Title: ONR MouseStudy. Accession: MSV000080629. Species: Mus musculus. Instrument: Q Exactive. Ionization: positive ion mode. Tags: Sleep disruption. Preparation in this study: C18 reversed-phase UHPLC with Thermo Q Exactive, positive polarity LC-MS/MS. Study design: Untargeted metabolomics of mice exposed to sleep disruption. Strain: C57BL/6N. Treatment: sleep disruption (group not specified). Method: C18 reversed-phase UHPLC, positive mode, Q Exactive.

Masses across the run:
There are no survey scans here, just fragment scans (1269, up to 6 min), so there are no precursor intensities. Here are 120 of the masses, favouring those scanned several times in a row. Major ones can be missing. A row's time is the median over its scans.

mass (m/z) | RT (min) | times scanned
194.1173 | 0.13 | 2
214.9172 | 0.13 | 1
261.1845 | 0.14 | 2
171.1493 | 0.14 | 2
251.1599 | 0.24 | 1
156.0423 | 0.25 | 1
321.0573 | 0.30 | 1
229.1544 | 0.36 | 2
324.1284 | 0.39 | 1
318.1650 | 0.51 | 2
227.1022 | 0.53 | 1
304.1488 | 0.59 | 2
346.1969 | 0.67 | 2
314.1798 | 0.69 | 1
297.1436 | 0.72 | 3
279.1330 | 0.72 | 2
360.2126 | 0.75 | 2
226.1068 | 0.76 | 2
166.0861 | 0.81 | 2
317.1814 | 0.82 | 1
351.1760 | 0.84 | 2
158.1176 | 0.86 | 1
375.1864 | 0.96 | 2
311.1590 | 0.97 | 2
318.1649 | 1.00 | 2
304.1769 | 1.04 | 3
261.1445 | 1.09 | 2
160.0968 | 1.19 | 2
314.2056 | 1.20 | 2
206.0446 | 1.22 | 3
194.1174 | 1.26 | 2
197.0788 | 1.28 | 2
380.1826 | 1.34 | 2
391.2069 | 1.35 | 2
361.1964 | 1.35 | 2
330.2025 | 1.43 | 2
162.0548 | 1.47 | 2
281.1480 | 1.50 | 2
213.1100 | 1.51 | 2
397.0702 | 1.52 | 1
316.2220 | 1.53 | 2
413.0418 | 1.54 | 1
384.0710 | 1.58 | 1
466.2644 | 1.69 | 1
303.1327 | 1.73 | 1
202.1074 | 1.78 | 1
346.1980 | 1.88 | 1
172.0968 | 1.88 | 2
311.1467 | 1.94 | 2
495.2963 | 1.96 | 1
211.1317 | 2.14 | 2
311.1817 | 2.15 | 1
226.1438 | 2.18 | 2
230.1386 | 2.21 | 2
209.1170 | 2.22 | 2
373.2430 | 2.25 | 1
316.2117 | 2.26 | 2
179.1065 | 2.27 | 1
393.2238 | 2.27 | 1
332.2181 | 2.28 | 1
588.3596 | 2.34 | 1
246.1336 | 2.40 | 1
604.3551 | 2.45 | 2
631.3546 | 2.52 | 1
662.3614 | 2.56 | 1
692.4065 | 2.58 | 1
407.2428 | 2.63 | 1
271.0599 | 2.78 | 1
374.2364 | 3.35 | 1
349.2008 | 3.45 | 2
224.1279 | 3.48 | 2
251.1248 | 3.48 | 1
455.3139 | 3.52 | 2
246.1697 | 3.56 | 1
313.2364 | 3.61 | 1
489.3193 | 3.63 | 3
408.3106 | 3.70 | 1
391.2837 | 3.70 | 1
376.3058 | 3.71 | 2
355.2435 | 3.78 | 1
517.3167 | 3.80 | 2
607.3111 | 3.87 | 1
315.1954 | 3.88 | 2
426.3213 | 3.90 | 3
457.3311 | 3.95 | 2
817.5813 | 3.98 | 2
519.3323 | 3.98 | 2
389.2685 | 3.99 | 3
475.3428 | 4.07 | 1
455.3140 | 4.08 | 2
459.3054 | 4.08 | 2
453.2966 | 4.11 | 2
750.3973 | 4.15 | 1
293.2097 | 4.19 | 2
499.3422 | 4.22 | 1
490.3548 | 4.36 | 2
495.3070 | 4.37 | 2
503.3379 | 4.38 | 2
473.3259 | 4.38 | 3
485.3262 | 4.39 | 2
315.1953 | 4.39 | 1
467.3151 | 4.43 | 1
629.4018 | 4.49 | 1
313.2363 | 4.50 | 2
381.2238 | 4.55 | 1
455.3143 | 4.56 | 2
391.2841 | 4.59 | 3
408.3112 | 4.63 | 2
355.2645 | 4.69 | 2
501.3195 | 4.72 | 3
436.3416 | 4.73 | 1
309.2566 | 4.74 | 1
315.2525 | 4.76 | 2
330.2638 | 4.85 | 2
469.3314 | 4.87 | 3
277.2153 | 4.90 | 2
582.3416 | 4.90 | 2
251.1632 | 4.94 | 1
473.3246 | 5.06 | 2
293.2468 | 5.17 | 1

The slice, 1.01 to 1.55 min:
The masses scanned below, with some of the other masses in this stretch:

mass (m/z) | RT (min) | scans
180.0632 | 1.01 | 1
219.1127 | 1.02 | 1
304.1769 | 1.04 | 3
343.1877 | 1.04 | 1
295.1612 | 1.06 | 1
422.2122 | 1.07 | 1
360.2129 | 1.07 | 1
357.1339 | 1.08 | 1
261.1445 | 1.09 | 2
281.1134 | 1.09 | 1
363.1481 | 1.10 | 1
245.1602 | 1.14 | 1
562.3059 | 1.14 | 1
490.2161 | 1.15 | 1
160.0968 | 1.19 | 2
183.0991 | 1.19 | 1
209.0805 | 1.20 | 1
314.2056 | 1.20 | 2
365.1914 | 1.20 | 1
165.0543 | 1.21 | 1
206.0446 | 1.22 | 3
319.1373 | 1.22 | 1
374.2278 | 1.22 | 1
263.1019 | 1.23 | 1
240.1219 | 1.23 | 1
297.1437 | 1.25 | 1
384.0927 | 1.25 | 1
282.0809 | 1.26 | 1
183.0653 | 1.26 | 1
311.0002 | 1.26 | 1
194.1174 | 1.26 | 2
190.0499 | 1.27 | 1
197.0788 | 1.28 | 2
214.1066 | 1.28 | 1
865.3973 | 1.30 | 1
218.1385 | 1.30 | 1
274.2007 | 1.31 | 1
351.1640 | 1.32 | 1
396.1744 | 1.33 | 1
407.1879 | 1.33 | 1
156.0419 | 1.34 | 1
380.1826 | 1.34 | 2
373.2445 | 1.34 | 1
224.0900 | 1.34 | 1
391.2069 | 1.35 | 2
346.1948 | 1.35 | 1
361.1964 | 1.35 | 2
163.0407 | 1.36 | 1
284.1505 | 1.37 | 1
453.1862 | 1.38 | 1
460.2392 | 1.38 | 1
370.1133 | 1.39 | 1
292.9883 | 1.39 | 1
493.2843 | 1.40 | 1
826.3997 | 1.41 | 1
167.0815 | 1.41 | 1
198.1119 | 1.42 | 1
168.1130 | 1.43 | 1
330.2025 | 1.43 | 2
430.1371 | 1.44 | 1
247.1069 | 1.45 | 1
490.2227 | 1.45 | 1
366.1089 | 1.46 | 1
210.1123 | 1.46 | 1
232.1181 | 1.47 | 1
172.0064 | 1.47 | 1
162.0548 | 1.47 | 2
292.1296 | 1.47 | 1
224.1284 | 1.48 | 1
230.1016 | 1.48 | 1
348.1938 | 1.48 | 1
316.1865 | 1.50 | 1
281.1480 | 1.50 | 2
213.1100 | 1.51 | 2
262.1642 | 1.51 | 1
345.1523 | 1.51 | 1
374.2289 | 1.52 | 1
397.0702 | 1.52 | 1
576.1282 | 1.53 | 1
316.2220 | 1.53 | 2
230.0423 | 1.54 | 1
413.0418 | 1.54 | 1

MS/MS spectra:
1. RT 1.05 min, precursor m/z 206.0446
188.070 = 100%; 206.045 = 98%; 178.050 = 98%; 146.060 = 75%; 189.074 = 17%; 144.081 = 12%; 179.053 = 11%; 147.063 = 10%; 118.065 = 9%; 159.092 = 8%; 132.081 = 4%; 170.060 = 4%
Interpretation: [M+H]+ of C10H7NO4, probably xanthurenic acid, O=C(O)c1cc(O)c2cccc(O)c2n1. Likely class: Quinolines and derivatives.
Assigned peaks: 206.045 C10H8NO4+ (precursor) | 178.050 C9H8NO3+ (CO lost) | 118.065 C8H8N+ (C2O4 lost)
Chance of each structure for C10H7NO4 [M+H]+: xanthurenic acid, O=C(O)c1cc(O)c2cccc(O)c2n1 (0.75) | other (0.25)

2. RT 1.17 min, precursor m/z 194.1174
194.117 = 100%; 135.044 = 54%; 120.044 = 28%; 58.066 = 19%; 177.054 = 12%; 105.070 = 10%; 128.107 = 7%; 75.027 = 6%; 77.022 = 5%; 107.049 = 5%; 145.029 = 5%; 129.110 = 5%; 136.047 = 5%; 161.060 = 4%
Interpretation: Ion C11H16NO2+, likely [M+H]+ of C11H15NO2; structure open.
Assigned peaks: 194.117 C11H16NO2+ (precursor) | 135.044 C8H7O2+ (C3H9N lost) | 128.107 C7H14NO+ (C4H2O lost) | 120.044 C7H6NO+ (C4H10O lost) | 107.049 C7H7O+ (C4H9NO lost) | 105.070 C8H9+ (C3H7NO2 lost) | 58.066 C3H8N+

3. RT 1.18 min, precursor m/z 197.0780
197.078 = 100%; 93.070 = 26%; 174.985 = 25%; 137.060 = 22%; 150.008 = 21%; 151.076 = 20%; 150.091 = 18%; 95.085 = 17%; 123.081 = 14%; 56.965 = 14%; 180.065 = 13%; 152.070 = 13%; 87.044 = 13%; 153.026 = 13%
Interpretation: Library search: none. No formula scored well. Low-mass fragments fit 95.085 C7H11+, 87.044 C4H7O2+.

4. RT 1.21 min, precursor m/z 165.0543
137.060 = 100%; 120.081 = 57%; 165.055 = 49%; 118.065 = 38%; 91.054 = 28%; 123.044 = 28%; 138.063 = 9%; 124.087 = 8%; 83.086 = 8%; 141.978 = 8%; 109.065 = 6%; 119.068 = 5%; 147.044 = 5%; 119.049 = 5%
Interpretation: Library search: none. No formula scored well. Losses from the precursor: CO to 137.060, C2H2O to 123.044, C2H2O3 to 91.054. Low-mass fragments fit 91.054 C7H7+. Possible markers: 91.054 (benzyl or tropylium).

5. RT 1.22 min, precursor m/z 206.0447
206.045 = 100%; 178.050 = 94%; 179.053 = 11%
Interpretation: Tentatively xanthurenic acid, O=C(O)c1cc(O)c2cccc(O)c2n1 (C10H7NO4, [M+H]+). Likely class: Quinolines and derivatives.
Assigned peaks: 206.045 C10H8NO4+ (precursor) | 178.050 C9H8NO3+ (CO lost)
Chance of each structure for C10H7NO4 [M+H]+: xanthurenic acid, O=C(O)c1cc(O)c2cccc(O)c2n1 (0.52) | 6-hydroxykynurenic acid, O=C(O)c1cc(=O)c2cc(O)ccc2[nH]1 (0.04) | other (0.44)

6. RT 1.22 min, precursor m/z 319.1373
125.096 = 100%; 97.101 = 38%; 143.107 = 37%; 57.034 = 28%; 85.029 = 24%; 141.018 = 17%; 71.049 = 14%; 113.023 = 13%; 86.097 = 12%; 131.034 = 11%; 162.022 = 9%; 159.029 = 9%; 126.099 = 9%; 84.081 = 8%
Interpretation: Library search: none. No formula scored well. Losses from the precursor: C6H8O6 to 143.107. Low-mass fragments fit 113.023 C5H5O3+, 97.101 C7H13+, 86.097 C5H12N+, 85.029 C4H5O2+, 84.081 C5H10N+, 71.049 C4H7O+, 57.034 C3H5O+.

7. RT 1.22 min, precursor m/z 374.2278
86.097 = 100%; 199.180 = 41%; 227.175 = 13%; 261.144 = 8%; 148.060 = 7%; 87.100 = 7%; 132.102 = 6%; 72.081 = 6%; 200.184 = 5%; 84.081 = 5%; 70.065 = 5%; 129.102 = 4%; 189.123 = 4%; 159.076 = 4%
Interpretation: [M+H]+ of C17H31N3O6; a weak lead is Ile-Ile-Glu, CCC(C)C(N)C(=O)NC(C(=O)NC(CCC(=O)O)C(=O)O)C(C)CC or something close to it.
Assigned peaks: 261.144 C11H21N2O5+ | 227.175 C12H23N2O2+ | 199.180 C11H23N2O+ | 189.123 C8H17N2O3+ | 148.060 C5H10NO4+ | 132.102 C6H14NO2+ | 129.102 C6H13N2O+ | 86.097 C5H12N+ | 84.081 C5H10N+ | 72.081 C4H10N+ | 70.065 C4H8N+
Chance of each structure for C17H31N3O6 [M+H]+: Ile-Ile-Glu, CCC(C)C(N)C(=O)NC(C(=O)NC(CCC(=O)O)C(=O)O)C(C)CC (0.16) | Leu-Leu-Glu, CC(C)CC(N)C(=O)NC(CC(C)C)C(=O)NC(CCC(=O)O)C(=O)O (0.10) | Ile-Leu-Glu, CCC(C)C(N)C(=O)NC(CC(C)C)C(=O)NC(CCC(=O)O)C(=O)O (0.07) | Leu-Ile-Glu, CCC(C)C(NC(=O)C(N)CC(C)C)C(=O)NC(CCC(=O)O)C(=O)O (0.05) | other (0.62)

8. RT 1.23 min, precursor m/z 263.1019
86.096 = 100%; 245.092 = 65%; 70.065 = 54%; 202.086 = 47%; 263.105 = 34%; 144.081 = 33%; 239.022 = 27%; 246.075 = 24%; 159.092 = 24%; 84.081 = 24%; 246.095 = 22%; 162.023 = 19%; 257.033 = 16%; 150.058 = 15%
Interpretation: Ion C13H15N2O4+, likely [M+H]+ of C13H14N2O4; structure open. A better scan would help confirm this.
Assigned peaks: 263.105 C13H15N2O4+ (precursor) | 246.075 C13H12NO4+ (NH3 lost) | 245.092 C13H13N2O3+ (H2O lost) | 202.086 C12H12NO2+ (CH3NO2 lost) | 159.092 C10H11N2+ | 144.081 C10H10N+ | 84.081 C5H10N+ | 70.065 C4H8N+

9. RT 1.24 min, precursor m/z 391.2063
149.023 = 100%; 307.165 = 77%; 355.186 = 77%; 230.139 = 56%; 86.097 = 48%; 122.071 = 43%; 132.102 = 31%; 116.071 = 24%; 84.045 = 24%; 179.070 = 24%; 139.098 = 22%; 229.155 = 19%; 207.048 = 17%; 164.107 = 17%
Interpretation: Ion C17H31N2O8+, likely [M+H]+ of C17H30N2O8; structure open. A better scan would help confirm this.
Assigned peaks: 355.186 C17H27N2O6+ (2 H2O lost) | 307.165 C16H23N2O4+ | 230.139 C11H20NO4+ | 229.155 C11H21N2O3+ | 179.070 C10H11O3+ | 164.107 C10H14NO+ | 149.023 C8H5O3+ | 132.102 C6H14NO2+ | 116.071 C5H10NO2+ | 86.097 C5H12N+ | 84.045 C4H6NO+
Chance of each structure for C17H30N2O8 [M+H]+: CC(C)CC(NCC(=O)C(O)C(O)C(O)CO)C(=O)N1CCCC1C(=O)O (in silico) (0.12) | other (0.88)

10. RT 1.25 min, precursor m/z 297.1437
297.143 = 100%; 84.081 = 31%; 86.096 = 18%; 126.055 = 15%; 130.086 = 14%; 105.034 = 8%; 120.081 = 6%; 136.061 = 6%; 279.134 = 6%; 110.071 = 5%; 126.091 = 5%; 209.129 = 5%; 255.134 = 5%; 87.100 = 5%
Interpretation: Ion C14H21N2O5+, likely [M+H]+ of C14H20N2O5; structure open. A better scan would help confirm this.
Assigned peaks: 297.143 C14H21N2O5+ (precursor) | 279.134 C14H19N2O4+ (H2O lost) | 255.134 C12H19N2O4+ (C2H2O lost) | 209.129 C11H17N2O2+ (C3H4O3 lost) | 136.061 C4H10NO4+ | 130.086 C6H12NO2+ | 126.091 C7H12NO+ | 126.055 C6H8NO2+ | 120.081 C8H10N+ | 105.034 C7H5O+ | 86.096 C5H12N+ | 84.081 C5H10N+

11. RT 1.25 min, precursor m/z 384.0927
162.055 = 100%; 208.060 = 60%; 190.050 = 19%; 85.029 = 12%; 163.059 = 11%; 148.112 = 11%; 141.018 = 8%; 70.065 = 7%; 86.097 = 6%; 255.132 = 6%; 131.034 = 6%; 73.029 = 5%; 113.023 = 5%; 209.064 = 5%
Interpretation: Ion C16H18NO10+, likely [M+H]+ of C16H17NO10; structure open. Likely class: Organooxygen compounds.
Assigned peaks: 208.060 C10H10NO4+ | 190.050 C10H8NO3+ | 162.055 C9H8NO2+ | 148.112 C10H14N+ | 141.018 C6H5O4+ | 131.034 C5H7O4+ | 113.023 C5H5O3+ | 86.097 C5H12N+ | 85.029 C4H5O2+ | 73.029 C3H5O2+ | 70.065 C4H8N+

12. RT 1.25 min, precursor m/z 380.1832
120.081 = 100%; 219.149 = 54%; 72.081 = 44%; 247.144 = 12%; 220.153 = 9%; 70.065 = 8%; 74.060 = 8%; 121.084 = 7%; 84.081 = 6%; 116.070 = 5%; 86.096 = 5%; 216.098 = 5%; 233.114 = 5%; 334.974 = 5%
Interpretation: [M+H]+ of C18H25N3O6; a weak lead is Val-Phe-Asp, CC(C)C(N)C(=O)NC(Cc1ccccc1)C(=O)NC(CC(=O)O)C(=O)O or something close to it. Likely class: Polypeptides.
Assigned peaks: 247.144 C14H19N2O2+ | 233.114 C9H17N2O5+ | 219.149 C13H19N2O+ | 216.098 C8H14N3O4+ | 120.081 C8H10N+ | 116.070 C5H10NO2+ | 86.096 C5H12N+ | 84.081 C5H10N+ | 74.060 C3H8NO+ | 72.081 C4H10N+ | 70.065 C4H8N+

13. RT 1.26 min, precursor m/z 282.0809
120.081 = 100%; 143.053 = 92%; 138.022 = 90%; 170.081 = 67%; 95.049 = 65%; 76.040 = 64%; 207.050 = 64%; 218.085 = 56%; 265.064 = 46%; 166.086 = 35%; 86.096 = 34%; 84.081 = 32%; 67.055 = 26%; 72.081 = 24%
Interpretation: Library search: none. Ranked ion formulas (unconfirmed): C10H20NO4S2+ 0.20. Low-mass fragments fit 120.081 C8H10N+, 95.049 C6H7O+, 86.096 C5H12N+, 84.081 C5H10N+, 76.040 C2H6NO2+, 72.081 C4H10N+, 67.055 C5H7+. Possible markers: 120.081 (phenylalanine immonium), 86.096 (leucine or isoleucine immonium), 84.081 (lysine or pipecolate immonium).

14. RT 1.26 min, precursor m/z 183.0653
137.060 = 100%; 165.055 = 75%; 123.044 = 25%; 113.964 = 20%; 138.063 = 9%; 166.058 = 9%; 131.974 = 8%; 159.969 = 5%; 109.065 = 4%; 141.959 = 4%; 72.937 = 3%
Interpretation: Tentatively 3,5-Dihydroxyphenylpropionoic acid, O=C(O)CCc1cc(O)cc(O)c1 (C9H10O4, [M+H]+).
Assigned peaks: 165.055 C9H9O3+ (H2O lost) | 137.060 C8H9O2+ (CH2O2 lost) | 123.044 C7H7O2+ (C2H4O2 lost) | 109.065 C7H9O+ (C2H2O3 lost)
Chance of each structure for C9H10O4 [M+H]+: 3,5-Dihydroxyphenylpropionoic acid, O=C(O)CCc1cc(O)cc(O)c1 (0.61) | other (0.39)

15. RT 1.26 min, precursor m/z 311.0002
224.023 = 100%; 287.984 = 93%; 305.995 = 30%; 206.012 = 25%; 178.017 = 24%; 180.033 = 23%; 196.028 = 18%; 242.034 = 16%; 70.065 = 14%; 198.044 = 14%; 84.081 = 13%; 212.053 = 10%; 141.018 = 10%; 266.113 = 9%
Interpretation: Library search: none. No formula scored well. Low-mass fragments fit 84.081 C5H10N+, 70.065 C4H8N+.

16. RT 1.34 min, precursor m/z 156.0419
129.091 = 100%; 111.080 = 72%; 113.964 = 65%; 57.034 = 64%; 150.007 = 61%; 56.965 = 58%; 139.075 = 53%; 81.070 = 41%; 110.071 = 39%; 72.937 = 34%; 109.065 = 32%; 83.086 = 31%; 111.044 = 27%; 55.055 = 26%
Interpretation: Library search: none. No formula scored well. Low-mass fragments fit 57.034 C3H5O+.

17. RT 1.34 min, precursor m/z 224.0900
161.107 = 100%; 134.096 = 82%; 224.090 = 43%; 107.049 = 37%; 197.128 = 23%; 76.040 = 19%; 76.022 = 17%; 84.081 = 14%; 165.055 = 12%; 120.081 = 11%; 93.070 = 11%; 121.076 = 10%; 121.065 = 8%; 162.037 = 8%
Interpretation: Ion C11H14NO4+, likely [M+H]+ of C11H13NO4; structure open. A better scan would help confirm this.
Assigned peaks: 224.090 C11H14NO4+ (precursor) | 165.055 C9H9O3+ (C2H5NO lost) | 134.096 C9H12N+ (C2H2O4 lost) | 121.065 C8H9O+ | 120.081 C8H10N+ | 107.049 C7H7O+ | 93.070 C7H9+ | 84.081 C5H10N+ | 76.040 C2H6NO2+
Chance of each structure for C11H13NO4 [M+H]+: 2-[3-(4-hydroxyphenyl)propanoylamino]acetic acid, O=C(O)CNC(=O)CCc1ccc(O)cc1 (0.38) | other (0.62)

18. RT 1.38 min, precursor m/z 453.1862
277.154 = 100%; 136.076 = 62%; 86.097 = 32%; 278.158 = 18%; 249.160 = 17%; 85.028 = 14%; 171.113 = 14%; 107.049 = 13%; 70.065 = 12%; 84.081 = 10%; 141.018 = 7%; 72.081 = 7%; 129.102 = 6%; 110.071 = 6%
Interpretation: Ion C21H29N2O9+, likely [M+H]+ of C21H28N2O9; structure open. Likely class: Organooxygen compounds.
Assigned peaks: 277.154 C15H21N2O3+ | 249.160 C14H21N2O2+ | 171.113 C8H15N2O2+ | 141.018 C6H5O4+ | 136.076 C8H10NO+ | 129.102 C6H13N2O+ | 107.049 C7H7O+ | 86.097 C5H12N+ | 85.028 C4H5O2+ | 84.081 C5H10N+ | 72.081 C4H10N+ | 70.065 C4H8N+
Chance of each structure for C21H28N2O9 [M+H]+: CC(C)CC1NC(=O)C(Cc2ccc(OC3OC(C(=O)O)C(O)C(O)C3O)cc2)NC1=O (in silico) (0.16) | CCC(C)C1NC(=O)C(Cc2ccc(OC3OC(C(=O)O)C(O)C(O)C3O)cc2)NC1=O (in silico) (0.05) | other (0.79)

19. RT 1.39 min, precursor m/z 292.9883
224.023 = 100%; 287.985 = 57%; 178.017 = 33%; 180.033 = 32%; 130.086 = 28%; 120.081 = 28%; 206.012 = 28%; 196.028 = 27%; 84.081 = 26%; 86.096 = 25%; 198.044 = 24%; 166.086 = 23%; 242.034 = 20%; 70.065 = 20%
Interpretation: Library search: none. No formula scored well. Low-mass fragments fit 86.096 C5H12N+, 84.081 C5H10N+, 70.065 C4H8N+. Possible markers: 86.096 (leucine or isoleucine immonium), 84.081 (lysine or pipecolate immonium), 70.065 (proline immonium).

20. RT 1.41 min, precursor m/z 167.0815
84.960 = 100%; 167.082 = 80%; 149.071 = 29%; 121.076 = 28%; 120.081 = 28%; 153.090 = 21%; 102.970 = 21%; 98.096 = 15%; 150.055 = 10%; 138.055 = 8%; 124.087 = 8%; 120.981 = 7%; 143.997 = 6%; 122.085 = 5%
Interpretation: Ion formula C8H11N2O2+; adduct and structure open.

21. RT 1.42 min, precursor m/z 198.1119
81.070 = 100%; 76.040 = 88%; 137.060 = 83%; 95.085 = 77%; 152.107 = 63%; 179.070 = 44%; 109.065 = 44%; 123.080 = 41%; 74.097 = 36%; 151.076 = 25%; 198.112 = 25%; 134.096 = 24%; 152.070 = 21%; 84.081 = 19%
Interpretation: Ion C10H16NO3+, likely [M+H]+ of C10H15NO3; structure open.
Assigned peaks: 198.112 C10H16NO3+ (precursor) | 152.107 C9H14NO+ (CH2O2 lost) | 152.070 C8H10NO2+ (C2H6O lost) | 151.076 C9H11O2+ (CH5NO lost) | 137.060 C8H9O2+ (C2H7NO lost) | 134.096 C9H12N+ (CH2O2 + H2O lost) | 123.080 C8H11O+ (C2H5NO2 lost) | 109.065 C7H9O+ (C3H7NO2 lost) | 95.085 C7H11+ | 84.081 C5H10N+ | 81.070 C6H9+ | 76.040 C2H6NO2+ | 74.097 C4H12N+

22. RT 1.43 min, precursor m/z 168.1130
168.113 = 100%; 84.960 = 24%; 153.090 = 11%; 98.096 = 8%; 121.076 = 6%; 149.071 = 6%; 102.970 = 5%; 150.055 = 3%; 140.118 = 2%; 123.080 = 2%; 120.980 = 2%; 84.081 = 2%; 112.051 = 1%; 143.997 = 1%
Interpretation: Best ion formula, uncertain: C8H14N3O+. A better scan would help confirm this.

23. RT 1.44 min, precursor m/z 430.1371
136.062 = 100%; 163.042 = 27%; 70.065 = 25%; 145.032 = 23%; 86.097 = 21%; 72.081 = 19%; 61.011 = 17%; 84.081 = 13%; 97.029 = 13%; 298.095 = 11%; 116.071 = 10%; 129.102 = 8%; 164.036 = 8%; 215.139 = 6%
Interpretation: Ion C16H24N5O7S+, likely [M+H]+ of C16H23N5O7S; structure open. Likely class: 5'-deoxyribonucleosides.
Assigned peaks: 215.139 C10H19N2O3+ | 163.042 C6H11O3S+ | 145.032 C6H9O2S+ | 136.062 C5H6N5+ | 129.102 C6H13N2O+ | 116.071 C5H10NO2+ | 97.029 C5H5O2+ | 86.097 C5H12N+ | 84.081 C5H10N+ | 72.081 C4H10N+ | 70.065 C4H8N+ | 61.011 C2H5S+
Chance of each structure for C16H23N5O7S [M+H]+: CSCC1OC(n2cnc3c(NC4OC(CO)C(O)C4O)ncnc32)C(O)C1O (in silico) (0.20) | other (0.80)

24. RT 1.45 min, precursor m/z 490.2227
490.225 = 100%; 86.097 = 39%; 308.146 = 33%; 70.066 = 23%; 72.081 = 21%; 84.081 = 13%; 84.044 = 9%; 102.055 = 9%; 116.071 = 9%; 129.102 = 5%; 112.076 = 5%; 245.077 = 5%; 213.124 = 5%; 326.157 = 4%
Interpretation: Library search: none. No formula scored well. Low-mass fragments fit 129.102 C6H13N2O+, 116.071 C5H10NO2+, 102.055 C4H8NO2+, 86.097 C5H12N+, 84.081 C5H10N+, 84.044 C4H6NO+, 72.081 C4H10N+, 70.066 C4H8N+. Possible markers: 86.097 (leucine or isoleucine immonium), 84.081 (lysine or pipecolate immonium), 84.044 (glutamate or glutamine fragment).

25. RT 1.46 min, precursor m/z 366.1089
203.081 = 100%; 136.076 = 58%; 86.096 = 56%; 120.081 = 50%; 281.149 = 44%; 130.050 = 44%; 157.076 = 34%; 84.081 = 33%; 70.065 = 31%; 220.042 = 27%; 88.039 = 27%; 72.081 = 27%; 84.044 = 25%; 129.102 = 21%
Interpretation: Best ion formula, uncertain: C16H20N3O5S+.
Assigned peaks: 220.042 C11H10NO2S+ | 203.081 C11H11N2O2+ | 157.076 C10H9N2+ | 136.076 C8H10NO+ | 130.050 C5H8NO3+ | 129.102 C6H13N2O+ | 120.081 C8H10N+ | 88.039 C3H6NO2+ | 86.096 C5H12N+ | 84.081 C5H10N+ | 84.044 C4H6NO+ | 72.081 C4H10N+ | 70.065 C4H8N+
Chance of each structure for C16H19N3O5S [M+H]+: CC(=O)NC(CSC(c1c[nH]c2ccccc12)C(N)C(=O)O)C(=O)O (in silico) (0.17) | other (0.83)

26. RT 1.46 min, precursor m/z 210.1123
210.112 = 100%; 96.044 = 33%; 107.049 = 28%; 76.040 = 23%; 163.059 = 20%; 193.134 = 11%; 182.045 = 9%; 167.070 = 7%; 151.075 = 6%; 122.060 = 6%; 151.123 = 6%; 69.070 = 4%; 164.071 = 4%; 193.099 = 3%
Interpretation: Ion C11H16NO3+, likely [M+H]+ of C11H15NO3; structure open.
Assigned peaks: 210.112 C11H16NO3+ (precursor) | 167.070 C9H11O3+ (C2H5N lost) | 164.071 C9H10NO2+ (C2H6O lost) | 151.075 C9H11O2+ (C2H5NO lost) | 122.060 C7H8NO+ (C4H8O2 lost) | 107.049 C7H7O+ | 96.044 C5H6NO+ | 76.040 C2H6NO2+ | 69.070 C5H9+

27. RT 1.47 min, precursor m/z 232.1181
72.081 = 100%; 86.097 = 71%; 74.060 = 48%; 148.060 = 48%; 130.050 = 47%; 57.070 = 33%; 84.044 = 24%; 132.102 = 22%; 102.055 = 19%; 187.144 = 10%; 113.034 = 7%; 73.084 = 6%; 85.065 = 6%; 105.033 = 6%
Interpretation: Ion C10H18NO5+, likely [M+H]+ of C10H17NO5; structure open. Likely class: Carboxylic acids and derivatives.
Assigned peaks: 148.060 C5H10NO4+ (C5H8O lost) | 132.102 C6H14NO2+ | 130.050 C5H8NO3+ | 105.033 C7H5O+ | 102.055 C4H8NO2+ | 86.097 C5H12N+ | 85.065 C5H9O+ | 84.044 C4H6NO+ | 74.060 C3H8NO+ | 72.081 C4H10N+ | 57.070 C4H9+
Chance of each structure for C10H17NO5 [M+H]+: CC(C)CC(=O)NC(CCC(=O)O)C(=O)O (0.23) | Glu-C5:0, CCCCC(=O)NC(CCC(=O)O)C(=O)O (in silico) (0.09) | 2-(2-methylbutanoylamino)pentanedioic acid, CCC(C)C(=O)NC(CCC(=O)O)C(=O)O (0.08) | other (0.60)

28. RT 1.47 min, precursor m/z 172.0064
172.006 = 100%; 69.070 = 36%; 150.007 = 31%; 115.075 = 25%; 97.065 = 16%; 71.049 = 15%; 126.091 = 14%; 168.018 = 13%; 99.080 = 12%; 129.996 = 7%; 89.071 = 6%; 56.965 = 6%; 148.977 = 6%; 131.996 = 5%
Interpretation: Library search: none. No formula scored well. Losses from the precursor: C2H2O to 129.996.

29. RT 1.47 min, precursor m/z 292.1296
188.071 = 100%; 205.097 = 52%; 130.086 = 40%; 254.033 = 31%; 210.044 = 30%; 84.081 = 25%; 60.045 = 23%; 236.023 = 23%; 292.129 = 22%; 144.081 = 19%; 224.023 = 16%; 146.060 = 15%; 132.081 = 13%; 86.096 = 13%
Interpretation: Best ion formula, uncertain: C14H18N3O4+. A better scan would help confirm this.
Assigned peaks: 292.129 C14H18N3O4+ (precursor) | 205.097 C11H13N2O2+ (C3H5NO2 lost) | 188.071 C11H10NO2+ | 146.060 C9H8NO+ | 144.081 C10H10N+ | 132.081 C9H10N+ | 130.086 C6H12NO2+ | 86.096 C5H12N+ | 84.081 C5H10N+ | 60.045 C2H6NO+
Chance of each structure for C14H17N3O4 [M+H]+: NC(CO)C(=O)NC(Cc1c[nH]c2ccccc12)C(=O)O (0.46) | other (0.54)

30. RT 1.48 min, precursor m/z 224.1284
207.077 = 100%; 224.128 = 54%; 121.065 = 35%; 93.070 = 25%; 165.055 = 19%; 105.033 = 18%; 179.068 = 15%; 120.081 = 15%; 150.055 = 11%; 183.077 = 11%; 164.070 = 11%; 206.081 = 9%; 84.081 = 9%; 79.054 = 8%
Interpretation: Best ion formula, uncertain: C12H18NO3+.
Assigned peaks: 224.128 C12H18NO3+ (precursor) | 165.055 C9H9O3+ (C3H9N lost) | 164.070 C9H10NO2+ (C3H8O lost) | 150.055 C8H8NO2+ (C4H10O lost) | 121.065 C8H9O+ | 120.081 C8H10N+ | 105.033 C7H5O+ | 93.070 C7H9+ | 84.081 C5H10N+ | 79.054 C6H7+

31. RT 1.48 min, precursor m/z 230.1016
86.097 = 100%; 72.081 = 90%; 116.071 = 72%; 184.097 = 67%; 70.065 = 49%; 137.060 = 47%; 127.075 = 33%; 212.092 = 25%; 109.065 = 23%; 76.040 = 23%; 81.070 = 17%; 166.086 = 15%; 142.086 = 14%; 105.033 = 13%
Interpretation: A weak lead: FA 8:2;O2 amide of glycine, C10H15NO5, [M+H]+.
Assigned peaks: 212.092 C10H14NO4+ (H2O lost) | 184.097 C9H14NO3+ (CH2O2 lost) | 166.086 C9H12NO2+ (CH2O2 + H2O lost) | 142.086 C7H12NO2+ (C3H4O3 lost) | 137.060 C8H9O2+ (C2H7NO3 lost) | 127.075 C7H11O2+ | 116.071 C5H10NO2+ | 109.065 C7H9O+ | 105.033 C7H5O+ | 86.097 C5H12N+ | 81.070 C6H9+ | 76.040 C2H6NO2+ | 72.081 C4H10N+ | 70.065 C4H8N+

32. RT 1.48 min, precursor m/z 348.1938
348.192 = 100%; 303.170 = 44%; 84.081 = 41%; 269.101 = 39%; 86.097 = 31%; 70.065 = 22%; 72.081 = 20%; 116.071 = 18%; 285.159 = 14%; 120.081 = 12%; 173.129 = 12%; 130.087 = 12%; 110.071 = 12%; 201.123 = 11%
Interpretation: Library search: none. No formula scored well. Low-mass fragments fit 130.087 C6H12NO2+, 120.081 C8H10N+, 116.071 C5H10NO2+, 86.097 C5H12N+, 84.081 C5H10N+, 72.081 C4H10N+, 70.065 C4H8N+. Possible markers: 120.081 (phenylalanine immonium), 86.097 (leucine or isoleucine immonium), 84.081 (lysine or pipecolate immonium).

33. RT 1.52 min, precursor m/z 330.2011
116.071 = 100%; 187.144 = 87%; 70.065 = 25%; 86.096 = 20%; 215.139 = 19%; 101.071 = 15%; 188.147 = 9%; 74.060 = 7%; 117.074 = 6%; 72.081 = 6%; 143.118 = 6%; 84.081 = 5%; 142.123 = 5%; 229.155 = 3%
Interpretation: Ion C15H28N3O5+, likely [M+H]+ of C15H27N3O5; structure open. Likely class: Carboxylic acids and derivatives.
Assigned peaks: 215.139 C10H19N2O3+ | 187.144 C9H19N2O2+ | 143.118 C7H15N2O+ | 142.123 C8H16NO+ | 116.071 C5H10NO2+ | 101.071 C4H9N2O+ | 86.096 C5H12N+ | 84.081 C5H10N+ | 74.060 C3H8NO+ | 72.081 C4H10N+ | 70.065 C4H8N+
Chance of each structure for C15H27N3O5 [M+H]+: Thr-Ile-Pro, CCC(C)C(NC(=O)C(N)C(C)O)C(=O)N1CCCC1C(=O)O (0.17) | Thr-Leu-Pro, CC(C)CC(NC(=O)C(N)C(C)O)C(=O)N1CCCC1C(=O)O (0.09) | other (0.74)

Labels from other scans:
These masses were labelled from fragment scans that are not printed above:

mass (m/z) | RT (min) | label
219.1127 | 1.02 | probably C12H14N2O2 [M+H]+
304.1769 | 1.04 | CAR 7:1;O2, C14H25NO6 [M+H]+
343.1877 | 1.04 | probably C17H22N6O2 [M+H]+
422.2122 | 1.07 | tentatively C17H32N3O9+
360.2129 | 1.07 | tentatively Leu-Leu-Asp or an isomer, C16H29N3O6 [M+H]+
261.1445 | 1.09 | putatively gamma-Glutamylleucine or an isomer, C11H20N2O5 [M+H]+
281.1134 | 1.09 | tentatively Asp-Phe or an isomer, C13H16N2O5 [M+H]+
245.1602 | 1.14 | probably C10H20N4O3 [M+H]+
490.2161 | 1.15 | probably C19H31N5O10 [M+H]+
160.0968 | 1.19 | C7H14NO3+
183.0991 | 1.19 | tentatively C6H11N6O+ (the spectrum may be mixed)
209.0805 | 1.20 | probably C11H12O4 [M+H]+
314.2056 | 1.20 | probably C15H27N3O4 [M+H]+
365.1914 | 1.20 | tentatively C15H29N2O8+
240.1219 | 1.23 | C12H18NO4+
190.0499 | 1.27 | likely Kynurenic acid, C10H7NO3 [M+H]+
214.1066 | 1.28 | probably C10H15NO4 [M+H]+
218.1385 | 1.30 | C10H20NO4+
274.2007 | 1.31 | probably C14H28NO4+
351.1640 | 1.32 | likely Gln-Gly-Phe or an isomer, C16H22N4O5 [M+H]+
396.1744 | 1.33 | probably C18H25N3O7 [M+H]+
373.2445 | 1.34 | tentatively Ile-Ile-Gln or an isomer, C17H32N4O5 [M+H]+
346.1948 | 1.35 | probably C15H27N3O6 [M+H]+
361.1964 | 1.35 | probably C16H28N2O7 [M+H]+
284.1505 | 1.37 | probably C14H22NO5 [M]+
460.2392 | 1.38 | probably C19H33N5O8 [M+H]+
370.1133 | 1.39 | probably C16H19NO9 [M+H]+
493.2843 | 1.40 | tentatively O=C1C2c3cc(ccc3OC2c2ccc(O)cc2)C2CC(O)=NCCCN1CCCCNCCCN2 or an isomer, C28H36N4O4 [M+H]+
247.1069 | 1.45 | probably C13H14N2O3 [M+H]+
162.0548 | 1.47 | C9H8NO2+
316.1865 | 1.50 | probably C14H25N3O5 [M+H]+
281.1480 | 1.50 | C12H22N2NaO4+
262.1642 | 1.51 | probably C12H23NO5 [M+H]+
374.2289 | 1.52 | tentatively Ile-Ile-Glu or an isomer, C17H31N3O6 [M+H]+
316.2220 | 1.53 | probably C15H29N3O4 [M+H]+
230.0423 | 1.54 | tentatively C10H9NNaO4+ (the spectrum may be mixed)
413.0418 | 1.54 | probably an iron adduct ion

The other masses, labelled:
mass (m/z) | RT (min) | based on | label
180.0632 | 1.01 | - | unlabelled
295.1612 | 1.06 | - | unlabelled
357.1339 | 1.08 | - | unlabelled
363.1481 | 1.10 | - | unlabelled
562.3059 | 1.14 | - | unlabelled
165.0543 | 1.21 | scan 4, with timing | probably [M+H-H2O]+ of the molecule that gives 183.0653 (tentatively 3,5-Dihydroxyphenylpropionoic acid)
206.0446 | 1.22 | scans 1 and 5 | likely xanthurenic acid, C10H7NO4 [M+H]+
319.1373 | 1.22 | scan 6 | unlabelled
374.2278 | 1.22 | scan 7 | tentatively Ile-Ile-Glu or an isomer, C17H31N3O6 [M+H]+
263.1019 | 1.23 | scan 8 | probably C13H14N2O4 [M+H]+
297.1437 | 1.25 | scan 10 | probably C14H20N2O5 [M+H]+
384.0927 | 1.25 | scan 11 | probably C16H17NO10 [M+H]+
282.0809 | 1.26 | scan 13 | unlabelled
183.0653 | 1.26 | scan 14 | tentatively 3,5-Dihydroxyphenylpropionoic acid, C9H10O4 [M+H]+
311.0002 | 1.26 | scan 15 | unlabelled
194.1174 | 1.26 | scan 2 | probably C11H15NO2 [M+H]+
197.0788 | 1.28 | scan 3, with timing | probably [M+H-NH3]+ of the molecule that gives 214.1066 (C10H15NO4)
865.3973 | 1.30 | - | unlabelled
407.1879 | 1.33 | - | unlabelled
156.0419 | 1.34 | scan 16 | unlabelled
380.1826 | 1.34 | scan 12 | tentatively Val-Phe-Asp or an isomer, C18H25N3O6 [M+H]+
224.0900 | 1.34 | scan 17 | probably C11H13NO4 [M+H]+
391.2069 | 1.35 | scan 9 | probably C17H30N2O8 [M+H]+
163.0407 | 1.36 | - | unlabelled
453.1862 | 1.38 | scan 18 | probably C21H28N2O9 [M+H]+
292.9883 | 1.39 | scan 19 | unlabelled
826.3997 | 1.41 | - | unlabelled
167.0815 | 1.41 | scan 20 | probably C8H11N2O2+
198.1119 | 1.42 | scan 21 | probably C10H15NO3 [M+H]+
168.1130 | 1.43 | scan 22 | tentatively C8H14N3O+
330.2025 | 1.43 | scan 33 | probably C15H27N3O5 [M+H]+
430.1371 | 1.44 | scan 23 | probably C16H23N5O7S [M+H]+
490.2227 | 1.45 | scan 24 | unlabelled
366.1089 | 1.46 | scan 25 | tentatively C16H20N3O5S+
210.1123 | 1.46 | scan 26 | probably C11H15NO3 [M+H]+
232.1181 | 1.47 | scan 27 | probably C10H17NO5 [M+H]+
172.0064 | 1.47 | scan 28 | unlabelled
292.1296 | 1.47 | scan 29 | tentatively C14H18N3O4+
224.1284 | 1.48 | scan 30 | tentatively C12H18NO3+
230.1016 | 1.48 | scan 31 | tentatively FA 8:2;O2 amide of glycine, C10H15NO5 [M+H]+
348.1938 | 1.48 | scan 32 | unlabelled
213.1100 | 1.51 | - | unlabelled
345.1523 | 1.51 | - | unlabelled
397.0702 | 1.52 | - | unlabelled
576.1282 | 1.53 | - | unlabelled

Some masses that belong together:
- At 1.26 min, 2 masses probably come from one molecule, tentatively 3,5-Dihydroxyphenylpropionoic acid (C9H10O4): 183.0653 [M+H]+ and 165.0543 [M+H-H2O]+.
- At 1.28 min, 2 masses probably come from one molecule, C10H15NO4: 214.1066 [M+H]+ and 197.0788 [M+H-NH3]+.